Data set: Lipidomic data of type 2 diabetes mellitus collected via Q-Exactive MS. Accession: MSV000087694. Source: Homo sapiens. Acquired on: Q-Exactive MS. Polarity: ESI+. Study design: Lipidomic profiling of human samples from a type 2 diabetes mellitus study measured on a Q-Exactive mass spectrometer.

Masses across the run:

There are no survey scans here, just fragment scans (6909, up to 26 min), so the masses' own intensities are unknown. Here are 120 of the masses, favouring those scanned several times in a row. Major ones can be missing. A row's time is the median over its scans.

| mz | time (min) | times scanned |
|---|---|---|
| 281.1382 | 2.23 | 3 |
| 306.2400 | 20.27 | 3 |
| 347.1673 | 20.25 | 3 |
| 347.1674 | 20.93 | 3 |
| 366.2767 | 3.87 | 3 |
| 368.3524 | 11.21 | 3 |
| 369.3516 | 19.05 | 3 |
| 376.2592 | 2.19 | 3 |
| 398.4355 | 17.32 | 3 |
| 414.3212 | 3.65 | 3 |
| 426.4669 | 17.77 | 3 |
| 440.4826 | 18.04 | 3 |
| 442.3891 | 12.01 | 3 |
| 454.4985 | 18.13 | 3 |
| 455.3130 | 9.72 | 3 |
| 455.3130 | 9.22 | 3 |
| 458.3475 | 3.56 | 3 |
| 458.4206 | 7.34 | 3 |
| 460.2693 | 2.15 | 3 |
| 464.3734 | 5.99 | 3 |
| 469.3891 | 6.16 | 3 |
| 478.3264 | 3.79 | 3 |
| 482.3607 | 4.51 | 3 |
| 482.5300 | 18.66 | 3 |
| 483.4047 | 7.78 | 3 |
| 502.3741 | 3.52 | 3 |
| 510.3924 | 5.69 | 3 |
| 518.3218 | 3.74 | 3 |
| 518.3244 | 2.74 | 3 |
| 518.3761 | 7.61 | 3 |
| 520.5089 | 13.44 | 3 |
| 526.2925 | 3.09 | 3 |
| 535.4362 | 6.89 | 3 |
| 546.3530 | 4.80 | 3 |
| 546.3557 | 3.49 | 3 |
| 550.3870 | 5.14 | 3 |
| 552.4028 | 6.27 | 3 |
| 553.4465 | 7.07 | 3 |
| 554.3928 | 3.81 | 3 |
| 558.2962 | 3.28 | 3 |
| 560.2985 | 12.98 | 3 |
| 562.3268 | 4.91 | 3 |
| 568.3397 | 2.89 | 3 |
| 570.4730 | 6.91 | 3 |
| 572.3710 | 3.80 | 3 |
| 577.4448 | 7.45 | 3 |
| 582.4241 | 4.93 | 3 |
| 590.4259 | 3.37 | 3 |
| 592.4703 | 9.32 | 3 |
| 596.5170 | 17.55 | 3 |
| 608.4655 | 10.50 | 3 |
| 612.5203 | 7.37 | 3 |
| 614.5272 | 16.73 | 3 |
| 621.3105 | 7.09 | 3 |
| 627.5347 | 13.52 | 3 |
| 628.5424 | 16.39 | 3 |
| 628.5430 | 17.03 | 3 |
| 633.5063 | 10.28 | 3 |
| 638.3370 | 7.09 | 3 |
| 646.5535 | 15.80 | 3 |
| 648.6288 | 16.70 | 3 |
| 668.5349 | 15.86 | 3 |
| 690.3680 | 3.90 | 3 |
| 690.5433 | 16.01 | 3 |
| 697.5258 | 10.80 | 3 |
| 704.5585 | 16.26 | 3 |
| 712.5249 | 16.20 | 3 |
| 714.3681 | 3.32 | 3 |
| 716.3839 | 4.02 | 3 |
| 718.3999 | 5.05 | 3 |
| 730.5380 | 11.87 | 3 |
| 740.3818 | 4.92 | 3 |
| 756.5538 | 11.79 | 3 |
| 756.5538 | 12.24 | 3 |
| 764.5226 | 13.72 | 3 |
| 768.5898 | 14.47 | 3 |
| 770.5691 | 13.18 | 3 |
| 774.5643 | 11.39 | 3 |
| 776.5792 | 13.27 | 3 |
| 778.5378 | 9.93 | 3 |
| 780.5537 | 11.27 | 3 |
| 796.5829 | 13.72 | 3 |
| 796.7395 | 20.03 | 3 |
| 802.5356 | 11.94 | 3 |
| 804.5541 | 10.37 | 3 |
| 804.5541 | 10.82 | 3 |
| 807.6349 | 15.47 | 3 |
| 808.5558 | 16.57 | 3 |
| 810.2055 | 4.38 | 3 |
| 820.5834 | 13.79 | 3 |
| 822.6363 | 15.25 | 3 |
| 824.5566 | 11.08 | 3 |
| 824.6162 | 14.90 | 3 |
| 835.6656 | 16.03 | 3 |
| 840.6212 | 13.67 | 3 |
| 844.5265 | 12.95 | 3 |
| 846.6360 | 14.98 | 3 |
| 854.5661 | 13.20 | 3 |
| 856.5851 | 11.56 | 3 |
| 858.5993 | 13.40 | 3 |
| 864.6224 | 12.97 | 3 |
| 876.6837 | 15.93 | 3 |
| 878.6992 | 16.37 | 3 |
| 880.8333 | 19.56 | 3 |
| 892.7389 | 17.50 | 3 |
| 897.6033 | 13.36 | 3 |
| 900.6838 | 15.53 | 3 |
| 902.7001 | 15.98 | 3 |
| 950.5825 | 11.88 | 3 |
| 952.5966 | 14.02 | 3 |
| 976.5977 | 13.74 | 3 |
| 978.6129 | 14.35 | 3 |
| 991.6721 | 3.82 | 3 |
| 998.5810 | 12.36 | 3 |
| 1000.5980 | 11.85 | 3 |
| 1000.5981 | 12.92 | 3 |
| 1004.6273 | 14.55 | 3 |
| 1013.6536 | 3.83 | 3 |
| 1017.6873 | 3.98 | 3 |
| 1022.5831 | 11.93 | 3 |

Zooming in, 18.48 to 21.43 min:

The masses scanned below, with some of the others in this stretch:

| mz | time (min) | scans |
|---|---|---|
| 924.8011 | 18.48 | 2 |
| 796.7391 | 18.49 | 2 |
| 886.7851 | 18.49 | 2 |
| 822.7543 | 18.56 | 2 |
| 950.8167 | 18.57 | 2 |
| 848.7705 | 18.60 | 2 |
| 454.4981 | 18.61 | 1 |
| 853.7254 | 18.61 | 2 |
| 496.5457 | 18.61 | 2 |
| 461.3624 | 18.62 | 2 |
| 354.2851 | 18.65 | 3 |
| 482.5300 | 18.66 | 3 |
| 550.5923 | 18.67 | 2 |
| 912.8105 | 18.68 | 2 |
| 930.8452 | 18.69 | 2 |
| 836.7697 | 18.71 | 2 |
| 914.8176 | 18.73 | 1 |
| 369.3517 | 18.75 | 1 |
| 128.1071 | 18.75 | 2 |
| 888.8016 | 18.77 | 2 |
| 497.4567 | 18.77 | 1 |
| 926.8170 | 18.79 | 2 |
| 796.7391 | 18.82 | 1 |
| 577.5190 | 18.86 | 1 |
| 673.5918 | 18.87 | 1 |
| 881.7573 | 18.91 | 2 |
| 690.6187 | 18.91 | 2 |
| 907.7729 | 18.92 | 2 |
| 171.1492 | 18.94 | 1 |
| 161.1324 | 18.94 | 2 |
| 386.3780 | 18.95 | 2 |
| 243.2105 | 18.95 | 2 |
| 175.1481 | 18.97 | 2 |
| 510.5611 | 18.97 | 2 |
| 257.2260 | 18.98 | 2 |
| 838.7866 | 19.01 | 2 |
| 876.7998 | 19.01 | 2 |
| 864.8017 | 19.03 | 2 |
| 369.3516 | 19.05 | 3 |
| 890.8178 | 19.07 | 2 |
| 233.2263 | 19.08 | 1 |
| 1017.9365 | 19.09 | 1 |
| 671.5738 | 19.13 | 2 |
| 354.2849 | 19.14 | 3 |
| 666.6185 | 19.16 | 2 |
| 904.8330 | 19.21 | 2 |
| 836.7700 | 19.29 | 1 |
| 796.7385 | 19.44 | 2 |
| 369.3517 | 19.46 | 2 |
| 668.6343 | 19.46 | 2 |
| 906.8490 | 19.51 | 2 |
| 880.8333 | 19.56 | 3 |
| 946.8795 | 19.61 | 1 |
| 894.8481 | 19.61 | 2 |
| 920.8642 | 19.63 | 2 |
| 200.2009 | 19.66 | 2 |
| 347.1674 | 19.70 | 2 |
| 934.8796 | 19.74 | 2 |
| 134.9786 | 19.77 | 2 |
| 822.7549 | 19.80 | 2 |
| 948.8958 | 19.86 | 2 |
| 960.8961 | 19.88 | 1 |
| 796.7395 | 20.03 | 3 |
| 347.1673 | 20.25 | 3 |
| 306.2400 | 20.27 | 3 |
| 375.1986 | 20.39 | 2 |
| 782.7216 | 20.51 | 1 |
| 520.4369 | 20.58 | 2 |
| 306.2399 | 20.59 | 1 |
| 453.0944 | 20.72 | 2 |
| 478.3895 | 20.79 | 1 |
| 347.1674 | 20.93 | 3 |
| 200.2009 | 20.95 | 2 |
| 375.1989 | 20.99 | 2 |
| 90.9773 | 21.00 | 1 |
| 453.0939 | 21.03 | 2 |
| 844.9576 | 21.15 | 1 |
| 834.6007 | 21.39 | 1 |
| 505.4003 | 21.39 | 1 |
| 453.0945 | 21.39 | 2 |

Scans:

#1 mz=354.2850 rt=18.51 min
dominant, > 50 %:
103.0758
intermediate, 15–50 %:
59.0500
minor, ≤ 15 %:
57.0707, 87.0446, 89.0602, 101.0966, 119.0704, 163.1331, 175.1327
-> Ion C17H40NO6+, likely [M+NH4]+ of C17H36O6; structure open. (p = 0.95).
Peaks: 59.0500: C3H7O+; 87.0446: C4H7O2+; 101.0966: C6H13O+; 103.0758: C5H11O2+; 175.1327: C9H19O3+
Candidates for C17H36O6 [M+NH4]+, with the chance of each: CCCCOCCOCCOCOCCOCCOCCCC: 42%; other: 58%

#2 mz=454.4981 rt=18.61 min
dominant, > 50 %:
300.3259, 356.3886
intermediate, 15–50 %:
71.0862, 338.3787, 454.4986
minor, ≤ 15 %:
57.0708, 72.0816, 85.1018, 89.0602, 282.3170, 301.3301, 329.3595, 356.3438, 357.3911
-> Ion formula C30H64NO+; adduct and structure open. (p = 0.95).
Peaks: 57.0708: C4H9+; 71.0862: C5H11+; 72.0816: C4H10N+; 338.3787: C23H48N+ loss of C7H16O; 356.3886: C23H50NO+ loss of C7H14; 454.4986: C30H64NO+ (precursor)

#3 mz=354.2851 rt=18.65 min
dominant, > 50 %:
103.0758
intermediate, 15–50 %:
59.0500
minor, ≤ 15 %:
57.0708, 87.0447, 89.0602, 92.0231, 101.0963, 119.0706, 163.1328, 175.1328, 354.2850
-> Ion C17H40NO6+, likely [M+NH4]+ of C17H36O6; structure open. (p = 0.95). Class: Organooxygen compounds.
Peaks: 59.0500: C3H7O+; 87.0447: C4H7O2+; 101.0963: C6H13O+; 103.0758: C5H11O2+; 175.1328: C9H19O3+; 354.2850: C17H40NO6+ (precursor)
Candidates for C17H36O6 [M+NH4]+, with the chance of each: CCCCOCCOCCOCOCCOCCOCCCC: 42%; other: 58%

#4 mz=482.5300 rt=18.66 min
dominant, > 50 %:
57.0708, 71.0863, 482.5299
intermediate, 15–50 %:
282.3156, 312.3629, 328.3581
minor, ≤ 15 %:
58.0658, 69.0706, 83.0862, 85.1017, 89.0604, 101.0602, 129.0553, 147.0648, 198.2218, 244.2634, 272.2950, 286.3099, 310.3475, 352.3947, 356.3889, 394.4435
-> Ion formula C32H68NO+; adduct and structure open. (p = 0.99).
Peaks: 57.0708: C4H9+; 58.0658: C3H8N+; 69.0706: C5H9+; 71.0863: C5H11+; 85.1017: C6H13+; 244.2634: C15H34NO+; 272.2950: C17H38NO+; 282.3156: C19H40N+; 310.3475: C21H44N+ loss of C11H24O; 312.3629: C21H46N+ loss of C11H22O; 328.3581: C21H46NO+ loss of C11H22; 352.3947: C24H50N+ loss of C8H18O; 356.3889: C23H50NO+ loss of C9H18; 482.5299: C32H68NO+ (precursor)

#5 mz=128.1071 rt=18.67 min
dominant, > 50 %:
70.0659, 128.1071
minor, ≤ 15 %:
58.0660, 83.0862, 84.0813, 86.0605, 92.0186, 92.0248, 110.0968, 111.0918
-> Ion formula C7H14NO+; adduct and structure open. (p = 0.99).
Peaks: 70.0659: C4H8N+ loss of C3H6O; 83.0862: C6H11+ loss of CH3NO; 84.0813: C5H10N+ loss of C2H4O; 110.0968: C7H12N+ loss of H2O; 128.1071: C7H14NO+ (precursor)

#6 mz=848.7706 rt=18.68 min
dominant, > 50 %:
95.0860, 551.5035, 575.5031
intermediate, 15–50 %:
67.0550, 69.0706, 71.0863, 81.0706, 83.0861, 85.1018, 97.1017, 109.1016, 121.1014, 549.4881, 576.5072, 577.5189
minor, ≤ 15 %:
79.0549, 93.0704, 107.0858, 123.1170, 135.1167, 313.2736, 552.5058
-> [M+NH4]+ of TG 50:2, C53H98O6 (rule-based lipid annotation).
Peaks: 67.0550: C5H7+; 69.0706: C5H9+; 71.0863: C5H11+; 79.0549: C6H7+; 81.0706: C6H9+; 83.0861: C6H11+; 85.1018: C6H13+; 93.0704: C7H9+; 95.0860: C7H11+; 97.1017: C7H13+; 107.0858: C8H11+; 109.1016: C8H13+; 121.1014: C9H13+; 123.1170: C9H15+; 135.1167: C10H15+; 549.4881: C35H65O4+; 551.5035: C35H67O4+

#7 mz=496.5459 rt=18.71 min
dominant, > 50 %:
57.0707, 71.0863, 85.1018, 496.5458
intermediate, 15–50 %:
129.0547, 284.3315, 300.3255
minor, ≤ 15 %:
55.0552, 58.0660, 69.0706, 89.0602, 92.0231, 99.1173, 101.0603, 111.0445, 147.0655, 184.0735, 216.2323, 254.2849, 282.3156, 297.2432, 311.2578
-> Ion formula C33H70NO+; adduct and structure open. (p = 0.91).
Peaks: 57.0707: C4H9+; 69.0706: C5H9+; 71.0863: C5H11+; 85.1018: C6H13+; 216.2323: C13H30NO+; 254.2849: C17H36N+; 282.3156: C19H40N+; 284.3315: C19H42N+; 496.5458: C33H70NO+ (precursor)

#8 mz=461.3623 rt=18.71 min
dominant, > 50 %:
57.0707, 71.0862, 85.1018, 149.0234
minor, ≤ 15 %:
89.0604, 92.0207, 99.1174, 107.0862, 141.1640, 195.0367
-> Ion formula C29H49O4+; adduct and structure open. (p = 1.00).
Peaks: 57.0707: C4H9+; 71.0862: C5H11+; 85.1018: C6H13+; 99.1174: C7H15+; 141.1640: C10H21+; 149.0234: C8H5O3+

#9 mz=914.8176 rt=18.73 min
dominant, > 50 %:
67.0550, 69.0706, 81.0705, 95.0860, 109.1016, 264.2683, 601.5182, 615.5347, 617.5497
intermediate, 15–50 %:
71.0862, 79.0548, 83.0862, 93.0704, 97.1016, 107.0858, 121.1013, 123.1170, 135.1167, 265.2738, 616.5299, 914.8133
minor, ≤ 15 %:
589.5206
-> Ion formula C58H108NO6+; adduct and structure open. (p = 0.99). Class: Glycerolipids.
Peaks: 67.0550: C5H7+; 69.0706: C5H9+; 71.0862: C5H11+; 79.0548: C6H7+; 81.0705: C6H9+; 83.0862: C6H11+; 93.0704: C7H9+; 95.0860: C7H11+; 97.1016: C7H13+; 107.0858: C8H11+; 109.1016: C8H13+; 121.1013: C9H13+; 123.1170: C9H15+; 135.1167: C10H15+; 589.5206: C38H69O4+; 615.5347: C40H71O4+; 616.5299: C39H70NO4+; 914.8133: C58H108NO6+ (precursor)

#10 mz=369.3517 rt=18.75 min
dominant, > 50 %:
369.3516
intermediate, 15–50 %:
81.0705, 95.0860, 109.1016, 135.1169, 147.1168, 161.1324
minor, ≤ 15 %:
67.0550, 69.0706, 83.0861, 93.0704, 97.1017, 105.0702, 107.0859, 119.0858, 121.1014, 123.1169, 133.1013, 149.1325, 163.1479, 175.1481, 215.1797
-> Ion formula C27H45+; adduct and structure open. May be an in-source fragment. (p = 1.00).
Peaks: 67.0550: C5H7+; 69.0706: C5H9+; 81.0705: C6H9+; 83.0861: C6H11+; 93.0704: C7H9+; 95.0860: C7H11+; 97.1017: C7H13+; 105.0702: C8H9+; 107.0859: C8H11+; 109.1016: C8H13+; 119.0858: C9H11+; 121.1014: C9H13+; 123.1169: C9H15+; 133.1013: C10H13+; 135.1169: C10H15+; 147.1168: C11H15+; 149.1325: C11H17+; 161.1324: C12H17+; 163.1479: C12H19+; 175.1481: C13H19+ loss of C14H26; 215.1797: C16H23+ loss of C11H22; 369.3516: C27H45+ (precursor)

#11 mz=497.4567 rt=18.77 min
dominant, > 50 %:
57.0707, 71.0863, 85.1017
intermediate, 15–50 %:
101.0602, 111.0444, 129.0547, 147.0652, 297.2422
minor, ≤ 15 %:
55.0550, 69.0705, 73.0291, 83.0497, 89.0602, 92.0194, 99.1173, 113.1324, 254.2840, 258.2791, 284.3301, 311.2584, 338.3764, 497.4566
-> Ion formula C31H61O4+; adduct and structure open. (p = 0.99). Class: Fatty Acyls.
Peaks: 55.0550: C4H7+; 57.0707: C4H9+; 69.0705: C5H9+; 71.0863: C5H11+; 85.1017: C6H13+; 99.1173: C7H15+; 101.0602: C5H9O2+; 111.0444: C6H7O2+; 129.0547: C6H9O3+; 147.0652: C6H11O4+; 311.2584: C19H35O3+ loss of C12H26O; 497.4566: C31H61O4+ (precursor)

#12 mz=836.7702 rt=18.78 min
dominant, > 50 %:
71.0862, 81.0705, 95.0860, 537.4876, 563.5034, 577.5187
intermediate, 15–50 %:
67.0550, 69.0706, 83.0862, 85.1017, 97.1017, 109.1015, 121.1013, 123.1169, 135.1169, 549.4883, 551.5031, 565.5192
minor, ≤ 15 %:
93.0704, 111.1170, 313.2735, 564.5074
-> triacylglycerol; TG 49:1; C52H98O6; [M+NH4]+.
Peaks: 67.0550: C5H7+; 69.0706: C5H9+; 71.0862: C5H11+; 81.0705: C6H9+; 83.0862: C6H11+; 85.1017: C6H13+; 93.0704: C7H9+; 95.0860: C7H11+; 97.1017: C7H13+; 109.1015: C8H13+; 111.1170: C8H15+; 121.1013: C9H13+; 123.1169: C9H15+; 135.1169: C10H15+; 537.4876: C34H65O4+; 549.4883: C35H65O4+; 563.5034: C36H67O4+; 565.5192: C36H69O4+

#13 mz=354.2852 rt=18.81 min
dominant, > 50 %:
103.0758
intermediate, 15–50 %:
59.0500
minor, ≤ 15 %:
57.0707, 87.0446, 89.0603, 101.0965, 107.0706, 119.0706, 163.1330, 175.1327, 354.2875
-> Ion C17H40NO6+, likely [M+NH4]+ of C17H36O6; structure open. (p = 0.95).
Peaks: 59.0500: C3H7O+; 87.0446: C4H7O2+; 103.0758: C5H11O2+; 175.1327: C9H19O3+; 354.2875: C17H40NO6+ (precursor)
Candidates for C17H36O6 [M+NH4]+, with the chance of each: CCCCOCCOCCOCOCCOCCOCCCC: 42%; other: 58%

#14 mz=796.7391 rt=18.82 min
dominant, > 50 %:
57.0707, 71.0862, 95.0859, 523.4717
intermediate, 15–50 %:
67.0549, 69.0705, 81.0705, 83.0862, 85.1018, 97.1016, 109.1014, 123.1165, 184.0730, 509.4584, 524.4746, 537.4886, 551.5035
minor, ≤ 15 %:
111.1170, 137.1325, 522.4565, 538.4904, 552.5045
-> [M+NH4]+ of TG 46:0, C49H94O6 (rule-based lipid annotation).
Peaks: 57.0707: C4H9+; 67.0549: C5H7+; 69.0705: C5H9+; 71.0862: C5H11+; 81.0705: C6H9+; 83.0862: C6H11+; 85.1018: C6H13+; 95.0859: C7H11+; 97.1016: C7H13+; 109.1014: C8H13+; 111.1170: C8H15+; 123.1165: C9H15+; 137.1325: C10H17+; 509.4584: C32H61O4+; 537.4886: C34H65O4+; 551.5035: C35H67O4+

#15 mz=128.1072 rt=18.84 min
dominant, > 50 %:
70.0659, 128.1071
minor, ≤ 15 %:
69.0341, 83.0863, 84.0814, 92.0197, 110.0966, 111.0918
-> Ion formula C7H14NO+; adduct and structure open. (p = 0.99).
Peaks: 70.0659: C4H8N+ loss of C3H6O; 83.0863: C6H11+ loss of CH3NO; 84.0814: C5H10N+ loss of C2H4O; 110.0966: C7H12N+ loss of H2O; 128.1071: C7H14NO+ (precursor)

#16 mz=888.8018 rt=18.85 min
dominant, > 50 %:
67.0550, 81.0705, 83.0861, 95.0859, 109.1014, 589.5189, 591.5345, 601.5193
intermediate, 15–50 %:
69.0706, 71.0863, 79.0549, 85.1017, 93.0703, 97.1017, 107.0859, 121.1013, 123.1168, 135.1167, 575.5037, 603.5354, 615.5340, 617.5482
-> Lipid: TG 53:3 (C56H102O6, [M+NH4]+).
Peaks: 67.0550: C5H7+; 69.0706: C5H9+; 71.0863: C5H11+; 79.0549: C6H7+; 81.0705: C6H9+; 83.0861: C6H11+; 85.1017: C6H13+; 93.0703: C7H9+; 95.0859: C7H11+; 97.1017: C7H13+; 107.0859: C8H11+; 109.1014: C8H13+; 121.1013: C9H13+; 123.1168: C9H15+; 135.1167: C10H15+; 575.5037: C37H67O4+; 589.5189: C38H69O4+; 591.5345: C38H71O4+; 601.5193: C39H69O4+; 603.5354: C39H71O4+

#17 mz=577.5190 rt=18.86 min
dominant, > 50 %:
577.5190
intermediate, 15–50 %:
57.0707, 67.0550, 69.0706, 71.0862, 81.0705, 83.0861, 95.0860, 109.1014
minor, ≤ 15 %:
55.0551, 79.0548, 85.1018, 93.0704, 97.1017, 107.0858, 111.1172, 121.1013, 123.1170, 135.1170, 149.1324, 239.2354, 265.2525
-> Ion formula C37H69O4+; adduct and structure open. (p = 1.00).
Peaks: 55.0551: C4H7+; 57.0707: C4H9+; 67.0550: C5H7+; 69.0706: C5H9+; 71.0862: C5H11+; 79.0548: C6H7+; 81.0705: C6H9+; 83.0861: C6H11+; 85.1018: C6H13+; 93.0704: C7H9+; 95.0860: C7H11+; 97.1017: C7H13+; 107.0858: C8H11+; 109.1014: C8H13+; 111.1172: C8H15+; 121.1013: C9H13+; 123.1170: C9H15+; 135.1170: C10H15+; 149.1324: C11H17+; 265.2525: C18H33O+; 577.5190: C37H69O4+ (precursor)

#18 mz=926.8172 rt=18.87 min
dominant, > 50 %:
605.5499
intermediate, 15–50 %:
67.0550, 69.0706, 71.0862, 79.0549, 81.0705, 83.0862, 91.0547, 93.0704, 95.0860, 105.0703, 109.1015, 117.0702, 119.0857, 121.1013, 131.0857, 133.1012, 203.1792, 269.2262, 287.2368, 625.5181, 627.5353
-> Lipid: TG 56:5 (C59H104O6, [M+NH4]+). Only the total of carbons and double bonds is known.
Peaks: 67.0550: C5H7+; 69.0706: C5H9+; 71.0862: C5H11+; 79.0549: C6H7+; 81.0705: C6H9+; 83.0862: C6H11+; 91.0547: C7H7+; 93.0704: C7H9+; 95.0860: C7H11+; 105.0703: C8H9+; 109.1015: C8H13+; 117.0702: C9H9+; 119.0857: C9H11+; 121.1013: C9H13+; 131.0857: C10H11+; 133.1012: C10H13+; 203.1792: C15H23+; 627.5353: C41H71O4+

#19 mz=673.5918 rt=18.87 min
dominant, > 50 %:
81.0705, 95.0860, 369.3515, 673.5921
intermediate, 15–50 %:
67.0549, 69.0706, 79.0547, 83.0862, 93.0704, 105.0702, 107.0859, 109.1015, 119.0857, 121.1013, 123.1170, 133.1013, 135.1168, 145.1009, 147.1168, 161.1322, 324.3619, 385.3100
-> Likely the lipid CE 20:4 (C47H76O2, [M+H]+). (p = 0.83).
Peaks: 67.0549: C5H7+; 69.0706: C5H9+; 79.0547: C6H7+; 81.0705: C6H9+; 83.0862: C6H11+; 93.0704: C7H9+; 95.0860: C7H11+; 105.0702: C8H9+; 107.0859: C8H11+; 109.1015: C8H13+; 119.0857: C9H11+; 121.1013: C9H13+; 123.1170: C9H15+; 133.1013: C10H13+; 135.1168: C10H15+; 145.1009: C11H13+; 147.1168: C11H15+; 161.1322: C12H17+; 369.3515: C27H45+; 385.3100: C26H41O2+; 673.5921: C47H77O2+ (precursor)

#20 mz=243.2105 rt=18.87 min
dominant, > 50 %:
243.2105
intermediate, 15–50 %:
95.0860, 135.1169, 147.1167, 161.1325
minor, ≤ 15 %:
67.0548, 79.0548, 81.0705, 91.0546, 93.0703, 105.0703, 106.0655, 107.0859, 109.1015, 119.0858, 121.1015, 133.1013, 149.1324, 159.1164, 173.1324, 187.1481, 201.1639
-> Ion formula C18H27+; adduct and structure open. (p = 1.00).
Peaks: 67.0548: C5H7+ loss of C13H20; 79.0548: C6H7+ loss of C12H20; 81.0705: C6H9+ loss of C12H18; 91.0546: C7H7+ loss of C11H20; 93.0703: C7H9+ loss of C11H18; 95.0860: C7H11+ loss of C11H16; 105.0703: C8H9+ loss of C10H18; 107.0859: C8H11+ loss of C10H16; 109.1015: C8H13+ loss of C10H14; 119.0858: C9H11+ loss of C9H16; 121.1015: C9H13+ loss of C9H14; 133.1013: C10H13+ loss of C8H14; 135.1169: C10H15+ loss of C8H12; 147.1167: C11H15+ loss of C7H12; 149.1324: C11H17+ loss of C7H10; 159.1164: C12H15+ loss of C6H12; 161.1325: C12H17+ loss of C6H10; 173.1324: C13H17+ loss of C5H10; 187.1481: C14H19+ loss of C4H8; 201.1639: C15H21+ loss of C3H6; 243.2105: C18H27+ (precursor)

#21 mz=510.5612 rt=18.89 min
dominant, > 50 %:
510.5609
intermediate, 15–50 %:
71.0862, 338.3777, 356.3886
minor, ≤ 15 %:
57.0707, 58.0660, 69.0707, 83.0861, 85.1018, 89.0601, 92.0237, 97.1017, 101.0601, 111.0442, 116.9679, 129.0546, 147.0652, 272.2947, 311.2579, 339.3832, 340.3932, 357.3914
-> Ion formula C34H72NO+; adduct and structure open. (p = 0.93).
Peaks: 57.0707: C4H9+; 58.0660: C3H8N+; 69.0707: C5H9+; 71.0862: C5H11+; 83.0861: C6H11+; 85.1018: C6H13+; 97.1017: C7H13+; 272.2947: C17H38NO+; 356.3886: C23H50NO+ loss of C11H22; 510.5609: C34H72NO+ (precursor)

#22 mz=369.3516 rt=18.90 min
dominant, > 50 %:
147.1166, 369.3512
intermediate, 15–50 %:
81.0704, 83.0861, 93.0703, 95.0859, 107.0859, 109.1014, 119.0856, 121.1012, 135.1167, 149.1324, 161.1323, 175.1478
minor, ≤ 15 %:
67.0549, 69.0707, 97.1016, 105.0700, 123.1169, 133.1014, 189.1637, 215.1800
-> Ion formula C27H45+; adduct and structure open. May be an in-source fragment. (p = 1.00).
Peaks: 67.0549: C5H7+; 69.0707: C5H9+; 81.0704: C6H9+; 83.0861: C6H11+; 93.0703: C7H9+; 95.0859: C7H11+; 97.1016: C7H13+; 105.0700: C8H9+; 107.0859: C8H11+; 109.1014: C8H13+; 119.0856: C9H11+; 121.1012: C9H13+; 123.1169: C9H15+; 133.1014: C10H13+; 135.1167: C10H15+; 147.1166: C11H15+; 149.1324: C11H17+; 161.1323: C12H17+; 175.1478: C13H19+ loss of C14H26; 189.1637: C14H21+ loss of C13H24; 215.1800: C16H23+ loss of C11H22; 369.3512: C27H45+ (precursor)

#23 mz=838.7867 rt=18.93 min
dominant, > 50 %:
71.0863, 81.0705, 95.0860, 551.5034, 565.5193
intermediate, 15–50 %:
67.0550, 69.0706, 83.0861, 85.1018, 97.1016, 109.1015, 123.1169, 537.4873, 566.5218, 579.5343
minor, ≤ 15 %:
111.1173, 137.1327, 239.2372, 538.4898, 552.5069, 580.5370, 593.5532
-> Lipid: TG 49:0 (C52H100O6, [M+NH4]+).
Peaks: 67.0550: C5H7+; 69.0706: C5H9+; 71.0863: C5H11+; 81.0705: C6H9+; 83.0861: C6H11+; 85.1018: C6H13+; 95.0860: C7H11+; 97.1016: C7H13+; 109.1015: C8H13+; 111.1173: C8H15+; 123.1169: C9H15+; 137.1327: C10H17+; 239.2372: C16H31O+; 551.5034: C35H67O4+; 565.5193: C36H69O4+; 593.5532: C38H73O4+

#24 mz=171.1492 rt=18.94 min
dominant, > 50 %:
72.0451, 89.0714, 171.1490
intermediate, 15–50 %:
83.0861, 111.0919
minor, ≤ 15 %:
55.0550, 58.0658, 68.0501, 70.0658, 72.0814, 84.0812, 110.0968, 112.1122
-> Ion C9H19N2O+, likely [M+H]+ of C9H18N2O; structure open. (p = 0.92).
Peaks: 55.0550: C4H7+ loss of C5H12N2O; 70.0658: C4H8N+ loss of C5H11NO; 72.0451: C3H6NO+ loss of C6H13N; 83.0861: C6H11+ loss of C3H8N2O; 84.0812: C5H10N+ loss of C4H9NO; 89.0714: C3H9N2O+ loss of C6H10; 110.0968: C7H12N+ loss of C2H7NO; 111.0919: C6H11N2+ loss of C3H8O; 112.1122: C7H14N+ loss of C2H5NO; 171.1490: C9H19N2O+ (precursor)
Candidates for C9H18N2O [M+H]+, with the chance of each: 3-Cyclohexyl-1,1-dimethylurea, CN(C)C(=O)NC1CCCCC1: 28%; other: 72%

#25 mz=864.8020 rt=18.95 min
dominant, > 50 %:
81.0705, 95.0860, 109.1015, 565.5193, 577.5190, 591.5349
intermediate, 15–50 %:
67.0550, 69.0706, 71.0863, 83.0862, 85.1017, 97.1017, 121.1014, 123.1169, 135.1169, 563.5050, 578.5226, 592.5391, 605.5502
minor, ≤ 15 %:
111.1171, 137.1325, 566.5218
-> triacylglycerol; TG 51:1; C54H102O6; [M+NH4]+.
Peaks: 67.0550: C5H7+; 69.0706: C5H9+; 71.0863: C5H11+; 81.0705: C6H9+; 83.0862: C6H11+; 85.1017: C6H13+; 95.0860: C7H11+; 97.1017: C7H13+; 109.1015: C8H13+; 111.1171: C8H15+; 121.1014: C9H13+; 123.1169: C9H15+; 135.1169: C10H15+; 137.1325: C10H17+; 563.5050: C36H67O4+; 565.5193: C36H69O4+; 577.5190: C37H69O4+; 591.5349: C38H71O4+; 605.5502: C39H73O4+

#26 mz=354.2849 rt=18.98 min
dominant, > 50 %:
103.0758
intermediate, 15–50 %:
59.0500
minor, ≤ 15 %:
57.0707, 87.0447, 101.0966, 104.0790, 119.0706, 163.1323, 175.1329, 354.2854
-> Ion C17H40NO6+, likely [M+NH4]+ of C17H36O6; structure open. (p = 0.95).
Peaks: 59.0500: C3H7O+; 87.0447: C4H7O2+; 103.0758: C5H11O2+; 175.1329: C9H19O3+; 354.2854: C17H40NO6+ (precursor)
Candidates for C17H36O6 [M+NH4]+, with the chance of each: CCCCOCCOCCOCOCCOCCOCCCC: 42%; other: 58%

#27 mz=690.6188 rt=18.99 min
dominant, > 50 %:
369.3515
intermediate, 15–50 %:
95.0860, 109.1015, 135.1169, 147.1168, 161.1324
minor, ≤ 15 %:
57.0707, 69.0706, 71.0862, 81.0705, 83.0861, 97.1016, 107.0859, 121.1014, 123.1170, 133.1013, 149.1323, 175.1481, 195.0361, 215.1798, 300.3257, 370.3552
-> Appears at about the same time as scan 19, and the two masses fit one molecule, C47H76O2, as [M+H]+ there and [M+NH4]+ here. CE 20:4, C47H76O2, [M+NH4]+; cholesteryl ester by its class-specific fragments.
Peaks: 57.0707: C4H9+; 69.0706: C5H9+; 71.0862: C5H11+; 81.0705: C6H9+; 83.0861: C6H11+; 95.0860: C7H11+; 97.1016: C7H13+; 107.0859: C8H11+; 109.1015: C8H13+; 121.1014: C9H13+; 123.1170: C9H15+; 133.1013: C10H13+; 135.1169: C10H15+; 147.1168: C11H15+; 149.1323: C11H17+; 161.1324: C12H17+; 175.1481: C13H19+; 215.1798: C16H23+; 369.3515: C27H45+

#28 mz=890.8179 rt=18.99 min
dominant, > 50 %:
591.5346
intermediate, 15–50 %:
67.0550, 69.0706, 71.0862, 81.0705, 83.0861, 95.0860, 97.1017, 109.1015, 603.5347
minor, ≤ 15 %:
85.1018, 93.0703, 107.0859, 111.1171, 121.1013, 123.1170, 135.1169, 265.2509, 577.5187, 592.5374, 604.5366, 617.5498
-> triacylglycerol; TG 53:2; C56H104O6; [M+NH4]+.
Peaks: 67.0550: C5H7+; 69.0706: C5H9+; 71.0862: C5H11+; 81.0705: C6H9+; 83.0861: C6H11+; 85.1018: C6H13+; 93.0703: C7H9+; 95.0860: C7H11+; 97.1017: C7H13+; 107.0859: C8H11+; 109.1015: C8H13+; 111.1171: C8H15+; 121.1013: C9H13+; 123.1170: C9H15+; 135.1169: C10H15+; 591.5346: C38H71O4+; 603.5347: C39H71O4+

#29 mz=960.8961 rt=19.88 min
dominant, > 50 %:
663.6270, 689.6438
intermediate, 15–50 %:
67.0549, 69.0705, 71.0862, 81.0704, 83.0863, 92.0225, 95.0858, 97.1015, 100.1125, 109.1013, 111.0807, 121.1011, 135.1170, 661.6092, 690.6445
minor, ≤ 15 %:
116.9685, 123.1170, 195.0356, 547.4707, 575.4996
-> Ion formula C61H118NO6+; adduct and structure open. (p = 1.00). Class: Glycerolipids.
Peaks: 67.0549: C5H7+; 69.0705: C5H9+; 71.0862: C5H11+; 81.0704: C6H9+; 83.0863: C6H11+; 95.0858: C7H11+; 97.1015: C7H13+; 109.1013: C8H13+; 111.0807: C7H11O+; 121.1011: C9H13+; 123.1170: C9H15+; 135.1170: C10H15+

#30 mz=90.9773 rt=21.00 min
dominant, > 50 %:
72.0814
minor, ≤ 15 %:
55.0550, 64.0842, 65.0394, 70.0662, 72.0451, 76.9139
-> No formula scored well. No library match.

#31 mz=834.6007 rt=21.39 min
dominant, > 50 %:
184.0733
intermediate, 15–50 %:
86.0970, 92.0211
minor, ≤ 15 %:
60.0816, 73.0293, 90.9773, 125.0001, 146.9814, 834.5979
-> Best ion formula, uncertain: C46H86NNaO8P+. Another ion of the same compound would help confirm this. (p = 0.57).
Peaks: 86.0970: C5H12N+; 146.9814: C2H5NaO4P+; 834.5979: C46H86NNaO8P+ (precursor)

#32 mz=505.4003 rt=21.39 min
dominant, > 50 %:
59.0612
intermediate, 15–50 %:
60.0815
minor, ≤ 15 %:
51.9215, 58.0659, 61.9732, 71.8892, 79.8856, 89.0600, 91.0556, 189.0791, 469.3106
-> Low-mass fragments fit 89.0600 C4H9O2+, 60.0815 C3H10N+, 58.0659 C3H8N+. No formula scored well. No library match.

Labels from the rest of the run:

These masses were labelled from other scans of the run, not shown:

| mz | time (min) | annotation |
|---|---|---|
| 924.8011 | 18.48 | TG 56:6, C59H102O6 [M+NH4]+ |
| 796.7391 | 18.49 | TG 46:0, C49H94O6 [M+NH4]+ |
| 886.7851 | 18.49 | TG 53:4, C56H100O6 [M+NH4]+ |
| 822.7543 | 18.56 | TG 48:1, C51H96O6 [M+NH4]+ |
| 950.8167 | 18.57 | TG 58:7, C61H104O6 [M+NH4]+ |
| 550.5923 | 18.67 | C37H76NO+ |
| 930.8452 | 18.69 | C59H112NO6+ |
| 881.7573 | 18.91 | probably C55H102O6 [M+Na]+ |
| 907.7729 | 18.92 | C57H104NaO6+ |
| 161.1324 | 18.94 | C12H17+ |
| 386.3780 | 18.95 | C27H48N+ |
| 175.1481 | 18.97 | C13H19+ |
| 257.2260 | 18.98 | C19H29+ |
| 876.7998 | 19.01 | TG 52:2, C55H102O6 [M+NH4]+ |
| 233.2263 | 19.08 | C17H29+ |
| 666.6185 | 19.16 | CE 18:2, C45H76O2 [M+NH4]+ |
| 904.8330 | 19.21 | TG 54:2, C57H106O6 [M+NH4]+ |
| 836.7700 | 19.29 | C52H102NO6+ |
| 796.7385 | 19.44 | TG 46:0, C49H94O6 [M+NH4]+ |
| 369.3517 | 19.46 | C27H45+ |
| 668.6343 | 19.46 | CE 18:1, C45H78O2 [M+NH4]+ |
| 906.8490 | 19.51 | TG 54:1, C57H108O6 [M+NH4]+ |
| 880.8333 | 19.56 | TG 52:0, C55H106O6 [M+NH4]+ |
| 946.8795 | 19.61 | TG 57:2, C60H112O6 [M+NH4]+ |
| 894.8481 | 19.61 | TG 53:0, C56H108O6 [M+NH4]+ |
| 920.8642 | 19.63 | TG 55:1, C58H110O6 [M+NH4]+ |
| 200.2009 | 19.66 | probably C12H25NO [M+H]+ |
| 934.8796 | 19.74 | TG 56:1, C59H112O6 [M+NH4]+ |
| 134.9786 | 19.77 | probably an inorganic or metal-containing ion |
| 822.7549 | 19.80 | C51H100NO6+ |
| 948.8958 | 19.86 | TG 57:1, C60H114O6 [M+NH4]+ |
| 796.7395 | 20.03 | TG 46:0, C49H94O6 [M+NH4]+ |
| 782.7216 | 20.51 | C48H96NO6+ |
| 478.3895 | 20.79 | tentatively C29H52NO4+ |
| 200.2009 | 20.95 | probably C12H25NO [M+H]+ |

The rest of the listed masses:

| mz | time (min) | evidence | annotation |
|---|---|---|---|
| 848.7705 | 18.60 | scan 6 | TG 50:2, C53H98O6 [M+NH4]+ |
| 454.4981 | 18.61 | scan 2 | C30H64NO+ |
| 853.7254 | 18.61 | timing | probably [M+Na]+ of the molecule that gives 848.7705 (TG 50:2) |
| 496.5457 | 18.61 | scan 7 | C33H70NO+ |
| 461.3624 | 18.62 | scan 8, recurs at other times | C29H49O4+ (perhaps background, or a peak's tail) |
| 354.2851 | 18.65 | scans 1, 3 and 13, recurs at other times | probably C17H36O6 [M+NH4]+ (perhaps background, or a peak's tail) |
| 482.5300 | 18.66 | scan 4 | C32H68NO+ |
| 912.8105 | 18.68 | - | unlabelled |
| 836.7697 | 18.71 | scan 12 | TG 49:1, C52H98O6 [M+NH4]+ |
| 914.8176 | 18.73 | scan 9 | C58H108NO6+ |
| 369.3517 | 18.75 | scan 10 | C27H45+ |
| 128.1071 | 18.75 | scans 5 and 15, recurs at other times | C7H14NO+ (perhaps background, or a peak's tail) |
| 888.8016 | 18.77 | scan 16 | TG 53:3, C56H102O6 [M+NH4]+ |
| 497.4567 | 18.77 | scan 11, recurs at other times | C31H61O4+ (perhaps background, or a peak's tail) |
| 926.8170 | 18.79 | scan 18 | TG 56:5, C59H104O6 [M+NH4]+ |
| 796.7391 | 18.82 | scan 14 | TG 46:0, C49H94O6 [M+NH4]+ |
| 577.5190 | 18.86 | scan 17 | C37H69O4+ |
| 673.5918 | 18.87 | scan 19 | likely CE 20:4, C47H76O2 [M+H]+ |
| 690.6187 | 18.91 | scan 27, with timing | probably [M+NH4]+ of the molecule that gives 673.5918 (likely CE 20:4) |
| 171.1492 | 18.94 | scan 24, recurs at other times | probably C9H18N2O [M+H]+ (perhaps background, or a peak's tail) |
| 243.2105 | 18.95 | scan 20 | C18H27+ |
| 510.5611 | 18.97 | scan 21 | C34H72NO+ |
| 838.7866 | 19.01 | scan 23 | TG 49:0, C52H100O6 [M+NH4]+ |
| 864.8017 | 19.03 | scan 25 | TG 51:1, C54H102O6 [M+NH4]+ |
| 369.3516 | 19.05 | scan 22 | C27H45+ |
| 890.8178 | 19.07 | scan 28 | TG 53:2, C56H104O6 [M+NH4]+ |
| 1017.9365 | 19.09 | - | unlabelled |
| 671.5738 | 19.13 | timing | probably [M+Na]+ of the molecule that gives 666.6185 (CE 18:2) |
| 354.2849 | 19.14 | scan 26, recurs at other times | probably C17H36O6 [M+NH4]+ (perhaps background, or a peak's tail) |
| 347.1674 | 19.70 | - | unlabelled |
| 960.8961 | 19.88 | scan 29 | C61H118NO6+ |
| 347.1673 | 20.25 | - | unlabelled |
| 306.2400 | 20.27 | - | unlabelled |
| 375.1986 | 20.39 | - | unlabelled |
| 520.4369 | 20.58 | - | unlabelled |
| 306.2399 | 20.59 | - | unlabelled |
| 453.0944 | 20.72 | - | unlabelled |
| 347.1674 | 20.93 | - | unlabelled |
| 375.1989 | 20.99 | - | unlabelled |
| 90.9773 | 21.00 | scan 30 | unlabelled |
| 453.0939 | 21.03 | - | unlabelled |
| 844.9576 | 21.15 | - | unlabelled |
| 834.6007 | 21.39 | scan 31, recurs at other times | tentatively C46H86NNaO8P+ (perhaps background, or a peak's tail) |
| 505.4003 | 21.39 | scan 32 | unlabelled |
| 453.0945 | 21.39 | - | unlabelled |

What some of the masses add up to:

- At 18.60 min, 2 masses probably come from one molecule, TG 50:2 (C53H98O6): 848.7705 [M+NH4]+ and 853.7254 [M+Na]+.
- At 18.87 min, 2 masses probably come from one molecule, likely CE 20:4 (C47H76O2): 673.5918 [M+H]+ and 690.6187 [M+NH4]+.
- At 19.16 min, 2 masses probably come from one molecule, CE 18:2 (C45H76O2): 666.6185 [M+NH4]+ and 671.5738 [M+Na]+.